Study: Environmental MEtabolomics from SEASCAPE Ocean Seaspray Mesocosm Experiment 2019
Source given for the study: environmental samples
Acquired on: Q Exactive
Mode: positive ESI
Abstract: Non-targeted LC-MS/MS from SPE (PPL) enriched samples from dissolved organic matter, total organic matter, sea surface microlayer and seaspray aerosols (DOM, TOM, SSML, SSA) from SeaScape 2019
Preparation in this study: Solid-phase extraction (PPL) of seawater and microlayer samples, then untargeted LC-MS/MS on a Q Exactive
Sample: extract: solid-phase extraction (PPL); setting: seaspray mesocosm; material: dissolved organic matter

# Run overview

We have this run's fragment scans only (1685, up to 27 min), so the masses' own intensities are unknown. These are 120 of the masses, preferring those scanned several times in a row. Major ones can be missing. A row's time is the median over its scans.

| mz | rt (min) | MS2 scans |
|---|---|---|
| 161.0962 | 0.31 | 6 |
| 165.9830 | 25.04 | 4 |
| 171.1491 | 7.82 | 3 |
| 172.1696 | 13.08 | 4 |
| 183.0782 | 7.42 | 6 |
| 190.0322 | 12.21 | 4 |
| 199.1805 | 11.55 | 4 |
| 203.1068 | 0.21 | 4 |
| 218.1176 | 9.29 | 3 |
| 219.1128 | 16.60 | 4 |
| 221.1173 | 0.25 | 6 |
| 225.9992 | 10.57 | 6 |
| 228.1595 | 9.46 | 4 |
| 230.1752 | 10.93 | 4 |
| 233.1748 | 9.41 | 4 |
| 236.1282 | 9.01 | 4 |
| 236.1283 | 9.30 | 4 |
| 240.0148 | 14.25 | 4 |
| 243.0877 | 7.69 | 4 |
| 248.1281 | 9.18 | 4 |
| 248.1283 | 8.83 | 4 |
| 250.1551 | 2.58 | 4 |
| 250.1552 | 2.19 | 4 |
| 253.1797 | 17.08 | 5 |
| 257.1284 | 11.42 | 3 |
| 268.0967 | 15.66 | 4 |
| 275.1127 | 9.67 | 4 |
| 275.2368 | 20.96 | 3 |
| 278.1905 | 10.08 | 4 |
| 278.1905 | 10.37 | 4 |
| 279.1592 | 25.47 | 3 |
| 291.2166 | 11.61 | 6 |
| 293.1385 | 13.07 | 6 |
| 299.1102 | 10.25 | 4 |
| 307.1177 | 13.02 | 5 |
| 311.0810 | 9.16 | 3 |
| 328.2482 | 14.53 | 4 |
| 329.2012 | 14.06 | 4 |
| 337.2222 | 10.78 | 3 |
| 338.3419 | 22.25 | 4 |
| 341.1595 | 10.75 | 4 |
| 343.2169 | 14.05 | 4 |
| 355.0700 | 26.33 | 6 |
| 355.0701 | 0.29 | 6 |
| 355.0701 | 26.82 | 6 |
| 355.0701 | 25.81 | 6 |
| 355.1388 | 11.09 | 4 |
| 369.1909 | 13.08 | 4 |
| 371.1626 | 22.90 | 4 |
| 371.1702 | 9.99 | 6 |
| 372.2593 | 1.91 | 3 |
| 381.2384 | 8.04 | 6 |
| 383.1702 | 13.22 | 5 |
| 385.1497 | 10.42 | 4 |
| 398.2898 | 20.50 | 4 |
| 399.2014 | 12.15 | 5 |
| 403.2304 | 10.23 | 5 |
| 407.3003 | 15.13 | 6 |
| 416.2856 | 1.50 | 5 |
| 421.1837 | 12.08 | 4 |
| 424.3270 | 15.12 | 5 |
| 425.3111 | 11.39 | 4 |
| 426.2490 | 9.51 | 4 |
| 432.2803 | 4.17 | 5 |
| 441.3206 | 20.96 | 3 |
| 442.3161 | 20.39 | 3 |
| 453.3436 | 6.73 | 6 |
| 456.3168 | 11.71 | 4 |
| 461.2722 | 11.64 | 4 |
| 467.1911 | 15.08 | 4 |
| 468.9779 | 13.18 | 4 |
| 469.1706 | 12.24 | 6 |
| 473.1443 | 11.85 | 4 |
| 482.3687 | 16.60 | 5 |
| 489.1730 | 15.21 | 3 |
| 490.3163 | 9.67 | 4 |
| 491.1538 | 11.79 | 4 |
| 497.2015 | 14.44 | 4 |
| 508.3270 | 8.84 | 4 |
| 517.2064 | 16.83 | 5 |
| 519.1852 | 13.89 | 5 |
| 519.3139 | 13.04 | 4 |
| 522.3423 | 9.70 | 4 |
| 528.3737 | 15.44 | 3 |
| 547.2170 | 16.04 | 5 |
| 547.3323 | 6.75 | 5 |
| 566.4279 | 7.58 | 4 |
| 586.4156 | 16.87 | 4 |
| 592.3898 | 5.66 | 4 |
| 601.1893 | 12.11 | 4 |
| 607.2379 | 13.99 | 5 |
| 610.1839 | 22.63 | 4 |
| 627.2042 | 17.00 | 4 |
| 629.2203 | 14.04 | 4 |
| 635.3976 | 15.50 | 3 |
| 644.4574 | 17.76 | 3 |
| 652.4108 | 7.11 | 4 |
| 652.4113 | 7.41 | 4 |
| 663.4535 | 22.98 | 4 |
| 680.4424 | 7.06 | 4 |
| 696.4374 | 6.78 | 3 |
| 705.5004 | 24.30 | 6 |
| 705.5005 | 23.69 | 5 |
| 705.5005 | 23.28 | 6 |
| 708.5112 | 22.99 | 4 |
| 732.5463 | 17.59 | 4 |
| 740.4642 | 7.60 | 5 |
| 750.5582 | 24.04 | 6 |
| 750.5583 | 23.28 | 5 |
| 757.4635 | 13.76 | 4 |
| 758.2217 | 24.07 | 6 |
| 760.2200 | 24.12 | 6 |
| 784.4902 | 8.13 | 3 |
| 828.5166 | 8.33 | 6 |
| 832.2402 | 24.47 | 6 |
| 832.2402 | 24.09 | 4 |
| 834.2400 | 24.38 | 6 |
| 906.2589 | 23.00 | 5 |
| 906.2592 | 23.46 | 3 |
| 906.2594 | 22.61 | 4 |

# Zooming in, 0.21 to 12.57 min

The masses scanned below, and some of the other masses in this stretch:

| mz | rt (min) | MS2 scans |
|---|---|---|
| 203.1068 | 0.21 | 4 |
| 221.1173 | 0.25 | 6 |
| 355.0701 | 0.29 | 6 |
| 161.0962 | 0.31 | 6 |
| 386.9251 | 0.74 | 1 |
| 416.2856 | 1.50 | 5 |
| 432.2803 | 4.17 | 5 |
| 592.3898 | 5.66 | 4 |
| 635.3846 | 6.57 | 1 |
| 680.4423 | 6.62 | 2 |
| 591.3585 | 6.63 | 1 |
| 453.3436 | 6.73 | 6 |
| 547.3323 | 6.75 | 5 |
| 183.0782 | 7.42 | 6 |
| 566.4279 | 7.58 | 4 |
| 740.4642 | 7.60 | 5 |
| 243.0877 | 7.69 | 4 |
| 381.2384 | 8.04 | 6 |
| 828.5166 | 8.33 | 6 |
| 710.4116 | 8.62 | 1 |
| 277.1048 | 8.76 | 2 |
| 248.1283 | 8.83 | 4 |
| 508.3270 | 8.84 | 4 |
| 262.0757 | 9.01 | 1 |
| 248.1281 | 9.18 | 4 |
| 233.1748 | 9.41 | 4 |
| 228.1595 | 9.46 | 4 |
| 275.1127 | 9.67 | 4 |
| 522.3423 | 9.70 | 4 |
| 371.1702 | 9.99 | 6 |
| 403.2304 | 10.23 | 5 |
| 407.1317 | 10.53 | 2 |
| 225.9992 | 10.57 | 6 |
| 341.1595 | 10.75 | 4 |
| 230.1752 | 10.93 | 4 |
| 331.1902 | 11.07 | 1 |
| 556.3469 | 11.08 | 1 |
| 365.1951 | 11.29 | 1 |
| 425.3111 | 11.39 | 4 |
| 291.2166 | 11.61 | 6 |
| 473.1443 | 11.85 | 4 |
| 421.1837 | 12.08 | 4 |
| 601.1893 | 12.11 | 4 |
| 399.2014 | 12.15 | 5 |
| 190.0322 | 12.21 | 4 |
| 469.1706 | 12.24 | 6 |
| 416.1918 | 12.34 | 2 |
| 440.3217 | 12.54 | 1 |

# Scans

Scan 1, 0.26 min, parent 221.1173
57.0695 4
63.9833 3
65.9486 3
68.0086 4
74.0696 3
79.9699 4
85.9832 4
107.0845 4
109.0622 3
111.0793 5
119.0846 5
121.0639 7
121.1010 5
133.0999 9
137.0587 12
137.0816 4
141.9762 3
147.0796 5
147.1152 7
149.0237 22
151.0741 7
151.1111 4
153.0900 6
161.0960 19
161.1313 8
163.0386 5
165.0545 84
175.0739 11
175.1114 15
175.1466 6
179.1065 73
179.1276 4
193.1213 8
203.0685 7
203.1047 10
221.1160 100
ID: Losses from the precursor: C2H2O to 179.1065, CH2O2 to 175.1114, C4H8 to 165.0545, C2H4O2 to 161.0960. C13H17O3+; most likely C13H16O3 as [M+H]+. No structure assigned.

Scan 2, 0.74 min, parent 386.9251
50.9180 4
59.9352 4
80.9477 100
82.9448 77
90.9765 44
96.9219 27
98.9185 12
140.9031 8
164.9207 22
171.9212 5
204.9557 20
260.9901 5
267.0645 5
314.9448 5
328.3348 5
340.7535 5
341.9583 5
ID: Likely inorganic or metal-containing ion.

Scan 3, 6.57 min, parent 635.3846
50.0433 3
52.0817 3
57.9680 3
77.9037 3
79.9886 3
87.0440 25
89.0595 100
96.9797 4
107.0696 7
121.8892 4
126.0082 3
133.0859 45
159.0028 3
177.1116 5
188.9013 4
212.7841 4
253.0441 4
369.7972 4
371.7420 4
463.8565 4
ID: [M+H]+ of C28H58O15; probably HO-PEG14-OH, OCCOCCOCCOCCOCCOCCOCCOCCOCCOCCOCCOCCOCCOCCO or a near isomer. Class: Organooxygen compounds.
Ranked candidates for C28H58O15 [M+H]+: HO-PEG14-OH, OCCOCCOCCOCCOCCOCCOCCOCCOCCOCCOCCOCCOCCOCCO 40%; something else 60%

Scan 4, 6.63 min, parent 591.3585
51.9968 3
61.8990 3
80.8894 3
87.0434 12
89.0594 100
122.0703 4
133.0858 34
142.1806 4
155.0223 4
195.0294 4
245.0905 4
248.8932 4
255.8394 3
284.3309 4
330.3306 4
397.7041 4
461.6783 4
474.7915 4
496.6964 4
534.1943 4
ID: Tentatively HO-PEG13-OH, OCCOCCOCCOCCOCCOCCOCCOCCOCCOCCOCCOCCOCCO (C26H54O14, [M+H]+). This ion alone may not settle the call.

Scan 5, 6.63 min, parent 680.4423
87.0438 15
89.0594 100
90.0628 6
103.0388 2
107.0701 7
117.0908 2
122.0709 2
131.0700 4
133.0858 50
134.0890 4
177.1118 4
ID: C30H66NO15+; most likely C30H62O15 as [M+NH4]+. No structure assigned. Class: Organooxygen compounds.
Ranked candidates for C30H62O15 [M+NH4]+: CCOCCOCCOCCOCCOCCOCCOCCOCCOCCOCCOCCOCCOCCOCCO 43%; OCCOCCOCCOCCOCCOCCOCCCCOCCOCCOCCOCCOCCOCCOCCO 17%; something else 40%

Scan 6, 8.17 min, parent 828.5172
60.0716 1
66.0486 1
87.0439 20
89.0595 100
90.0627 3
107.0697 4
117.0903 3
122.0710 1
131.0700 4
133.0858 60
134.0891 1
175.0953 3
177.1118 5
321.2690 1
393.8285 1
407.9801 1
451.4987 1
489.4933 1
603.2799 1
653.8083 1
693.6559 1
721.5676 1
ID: Tentatively OCCOCCOCCOCCOCCOCCOCCOCCOCCOCCOCCOCCOCCOCCOCCOCCOCCOCCO (C36H74O19, [M+NH4]+). Class: Organooxygen compounds.
Ranked candidates for C36H74O19 [M+NH4]+: OCCOCCOCCOCCOCCOCCOCCOCCOCCOCCOCCOCCOCCOCCOCCOCCOCCOCCO 70%; something else 30%

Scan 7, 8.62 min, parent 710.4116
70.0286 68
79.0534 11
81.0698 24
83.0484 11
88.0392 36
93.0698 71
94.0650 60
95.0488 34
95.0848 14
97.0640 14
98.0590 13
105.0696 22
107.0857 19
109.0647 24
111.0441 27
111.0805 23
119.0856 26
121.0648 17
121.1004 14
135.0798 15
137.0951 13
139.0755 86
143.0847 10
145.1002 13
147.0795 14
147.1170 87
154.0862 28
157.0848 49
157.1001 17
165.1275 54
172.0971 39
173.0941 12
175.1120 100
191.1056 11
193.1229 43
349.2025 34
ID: Ion formula probably C37H60NO12+.

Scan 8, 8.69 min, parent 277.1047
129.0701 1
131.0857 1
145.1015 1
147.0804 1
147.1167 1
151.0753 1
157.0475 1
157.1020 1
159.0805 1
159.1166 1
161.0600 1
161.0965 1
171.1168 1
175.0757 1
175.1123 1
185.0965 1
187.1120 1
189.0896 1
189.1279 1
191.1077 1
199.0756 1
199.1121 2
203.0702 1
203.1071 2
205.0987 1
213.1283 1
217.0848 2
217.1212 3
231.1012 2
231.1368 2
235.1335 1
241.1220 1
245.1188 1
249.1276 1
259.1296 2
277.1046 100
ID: Likely calcium adduct ion: CaC13H21N2S+.

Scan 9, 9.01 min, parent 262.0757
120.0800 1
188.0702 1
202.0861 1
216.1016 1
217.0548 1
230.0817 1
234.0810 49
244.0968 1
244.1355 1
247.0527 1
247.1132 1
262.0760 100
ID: Losses from the precursor: CO to 234.0810. Ion formula probably C11H12N5OS+.

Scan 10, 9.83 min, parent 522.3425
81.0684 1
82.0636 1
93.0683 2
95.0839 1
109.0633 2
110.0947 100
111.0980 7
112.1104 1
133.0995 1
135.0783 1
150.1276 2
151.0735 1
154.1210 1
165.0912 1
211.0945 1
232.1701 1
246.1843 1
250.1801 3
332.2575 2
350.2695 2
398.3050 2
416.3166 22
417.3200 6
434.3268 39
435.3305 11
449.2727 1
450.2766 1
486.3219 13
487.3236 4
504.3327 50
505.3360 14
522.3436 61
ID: Losses from the precursor: H2O to 504.3327, 2 H2O to 486.3219. Ion formula probably C29H48NO7+.

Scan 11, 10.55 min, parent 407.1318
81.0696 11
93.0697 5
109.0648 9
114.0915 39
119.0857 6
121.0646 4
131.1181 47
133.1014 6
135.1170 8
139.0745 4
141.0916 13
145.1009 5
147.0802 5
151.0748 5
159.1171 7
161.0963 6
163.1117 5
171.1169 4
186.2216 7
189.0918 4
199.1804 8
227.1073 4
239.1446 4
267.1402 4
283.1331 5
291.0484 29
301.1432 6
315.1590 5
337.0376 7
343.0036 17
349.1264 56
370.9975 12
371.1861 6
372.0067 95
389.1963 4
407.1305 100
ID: Ion formula probably C18H24NaO9+. A better scan would help confirm this.

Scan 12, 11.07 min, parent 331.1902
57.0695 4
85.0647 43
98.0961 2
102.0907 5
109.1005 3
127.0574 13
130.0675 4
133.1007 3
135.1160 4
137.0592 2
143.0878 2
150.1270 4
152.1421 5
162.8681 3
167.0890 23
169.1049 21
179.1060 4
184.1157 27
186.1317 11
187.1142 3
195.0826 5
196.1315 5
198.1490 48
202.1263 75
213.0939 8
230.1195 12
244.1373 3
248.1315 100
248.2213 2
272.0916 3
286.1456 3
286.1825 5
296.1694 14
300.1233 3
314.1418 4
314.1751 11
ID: Ion formula C20H27O4+; adduct and structure open. A better scan would help confirm this. Much of the strong signal is not assigned to this ion.

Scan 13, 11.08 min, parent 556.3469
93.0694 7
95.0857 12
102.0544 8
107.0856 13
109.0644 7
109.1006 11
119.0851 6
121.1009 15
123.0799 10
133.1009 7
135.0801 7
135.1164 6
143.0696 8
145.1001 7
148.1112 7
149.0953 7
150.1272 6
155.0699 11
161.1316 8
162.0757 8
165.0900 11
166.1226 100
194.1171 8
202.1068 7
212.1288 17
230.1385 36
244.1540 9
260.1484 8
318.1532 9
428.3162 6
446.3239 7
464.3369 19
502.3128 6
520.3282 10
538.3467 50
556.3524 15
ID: Ion formula probably C29H50NO9+. A better scan would help confirm this.

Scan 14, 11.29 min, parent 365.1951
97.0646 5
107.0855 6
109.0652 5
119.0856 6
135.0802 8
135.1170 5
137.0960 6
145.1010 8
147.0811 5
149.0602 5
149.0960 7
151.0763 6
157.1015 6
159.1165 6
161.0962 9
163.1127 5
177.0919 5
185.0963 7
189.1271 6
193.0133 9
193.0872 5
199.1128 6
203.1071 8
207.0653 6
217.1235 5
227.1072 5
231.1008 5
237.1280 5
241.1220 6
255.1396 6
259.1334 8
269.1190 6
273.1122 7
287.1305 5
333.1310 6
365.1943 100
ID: Ion formula probably C20H29O6+. Possibly formed in the source.

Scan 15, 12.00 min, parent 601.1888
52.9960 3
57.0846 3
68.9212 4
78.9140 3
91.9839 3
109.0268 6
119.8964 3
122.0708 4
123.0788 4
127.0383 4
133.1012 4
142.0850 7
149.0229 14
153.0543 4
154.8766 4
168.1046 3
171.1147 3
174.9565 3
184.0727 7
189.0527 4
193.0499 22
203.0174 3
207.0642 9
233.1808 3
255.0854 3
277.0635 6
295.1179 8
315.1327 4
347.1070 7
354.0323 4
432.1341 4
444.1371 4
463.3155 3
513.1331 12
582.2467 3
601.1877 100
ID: Ion formula probably C28H34NaO13+. A better scan would help confirm this.

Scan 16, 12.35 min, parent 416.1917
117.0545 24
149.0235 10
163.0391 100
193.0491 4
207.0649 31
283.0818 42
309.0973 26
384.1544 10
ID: C19H30NO9+; most likely C19H26O9 as [M+NH4]+. No structure assigned. Class: Benzene and substituted derivatives.

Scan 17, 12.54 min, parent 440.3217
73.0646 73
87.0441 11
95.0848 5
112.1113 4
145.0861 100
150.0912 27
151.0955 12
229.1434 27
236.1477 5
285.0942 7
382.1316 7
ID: Ion formula probably C21H46NO8+.

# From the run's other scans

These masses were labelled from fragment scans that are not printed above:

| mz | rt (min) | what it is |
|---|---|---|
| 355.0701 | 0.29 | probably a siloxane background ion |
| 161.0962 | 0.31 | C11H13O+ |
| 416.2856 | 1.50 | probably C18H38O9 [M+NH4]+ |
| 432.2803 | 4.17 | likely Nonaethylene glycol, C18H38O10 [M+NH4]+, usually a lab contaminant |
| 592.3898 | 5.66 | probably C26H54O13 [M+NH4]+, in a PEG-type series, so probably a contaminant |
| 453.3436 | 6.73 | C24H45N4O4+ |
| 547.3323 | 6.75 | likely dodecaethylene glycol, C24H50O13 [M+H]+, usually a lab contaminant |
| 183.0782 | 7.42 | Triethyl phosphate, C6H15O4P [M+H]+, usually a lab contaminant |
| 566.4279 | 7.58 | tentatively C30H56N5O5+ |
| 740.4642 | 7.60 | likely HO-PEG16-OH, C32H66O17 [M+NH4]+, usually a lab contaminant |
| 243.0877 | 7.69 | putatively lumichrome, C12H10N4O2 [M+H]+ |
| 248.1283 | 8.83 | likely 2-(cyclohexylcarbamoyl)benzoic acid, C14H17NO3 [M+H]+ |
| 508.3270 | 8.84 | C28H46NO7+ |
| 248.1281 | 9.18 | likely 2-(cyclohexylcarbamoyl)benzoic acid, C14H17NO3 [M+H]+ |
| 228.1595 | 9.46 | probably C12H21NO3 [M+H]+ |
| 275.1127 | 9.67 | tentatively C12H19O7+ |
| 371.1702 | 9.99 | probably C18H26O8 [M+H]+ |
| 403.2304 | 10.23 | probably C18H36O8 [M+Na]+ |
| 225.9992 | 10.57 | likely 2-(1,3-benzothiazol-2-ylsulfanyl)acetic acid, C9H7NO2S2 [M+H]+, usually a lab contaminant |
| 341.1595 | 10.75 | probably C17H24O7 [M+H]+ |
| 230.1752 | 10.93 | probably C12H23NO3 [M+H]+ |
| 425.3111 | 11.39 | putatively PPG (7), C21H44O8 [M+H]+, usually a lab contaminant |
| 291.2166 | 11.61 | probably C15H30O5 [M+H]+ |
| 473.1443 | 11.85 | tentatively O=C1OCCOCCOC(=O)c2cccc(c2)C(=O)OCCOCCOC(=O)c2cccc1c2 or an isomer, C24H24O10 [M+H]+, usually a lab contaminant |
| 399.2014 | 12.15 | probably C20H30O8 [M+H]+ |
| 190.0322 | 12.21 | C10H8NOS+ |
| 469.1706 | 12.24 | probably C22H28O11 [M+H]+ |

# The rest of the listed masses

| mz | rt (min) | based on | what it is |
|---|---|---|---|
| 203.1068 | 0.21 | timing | probably [M+H-H2O]+ of the molecule that gives 221.1173 (C13H16O3) |
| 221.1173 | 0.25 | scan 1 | probably C13H16O3 [M+H]+ |
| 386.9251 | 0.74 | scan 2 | probably an inorganic or metal-containing ion |
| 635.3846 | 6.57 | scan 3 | likely HO-PEG14-OH or an isomer, C28H58O15 [M+H]+, usually a lab contaminant |
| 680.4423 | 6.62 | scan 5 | probably C30H62O15 [M+NH4]+, in a PEG-type series, so probably a contaminant |
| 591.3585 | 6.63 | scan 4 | tentatively HO-PEG13-OH, C26H54O14 [M+H]+, usually a lab contaminant |
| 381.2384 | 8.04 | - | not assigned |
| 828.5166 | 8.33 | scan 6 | tentatively OCCOCCOCCOCCOCCOCCOCCOCCOCCOCCOCCOCCOCCOCCOCCOCCOCCOCCO, C36H74O19 [M+NH4]+, usually a lab contaminant |
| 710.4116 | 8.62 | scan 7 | tentatively C37H60NO12+ |
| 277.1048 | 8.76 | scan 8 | probably a calcium adduct ion |
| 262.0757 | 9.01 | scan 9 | tentatively C11H12N5OS+ |
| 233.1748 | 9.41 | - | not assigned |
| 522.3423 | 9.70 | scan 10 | tentatively C29H48NO7+ |
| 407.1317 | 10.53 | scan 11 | tentatively C18H24NaO9+ |
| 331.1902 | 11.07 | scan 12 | probably C20H27O4+ (the spectrum may be mixed) |
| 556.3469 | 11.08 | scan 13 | tentatively C29H50NO9+ |
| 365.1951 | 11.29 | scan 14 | tentatively C20H29O6+ |
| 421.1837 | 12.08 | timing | probably [M+Na]+ of the molecule that gives 399.2014 (C20H30O8) |
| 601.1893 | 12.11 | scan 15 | tentatively C28H34NaO13+ |
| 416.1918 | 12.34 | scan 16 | probably C19H26O9 [M+NH4]+ |
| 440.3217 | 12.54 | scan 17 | tentatively C21H46NO8+ |

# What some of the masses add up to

- At 0.25 min, 2 masses probably come from one molecule, C13H16O3: 221.1173 [M+H]+ and 203.1068 [M+H-H2O]+.
- At 12.15 min, 2 masses probably come from one molecule, C20H30O8: 399.2014 [M+H]+ and 421.1837 [M+Na]+.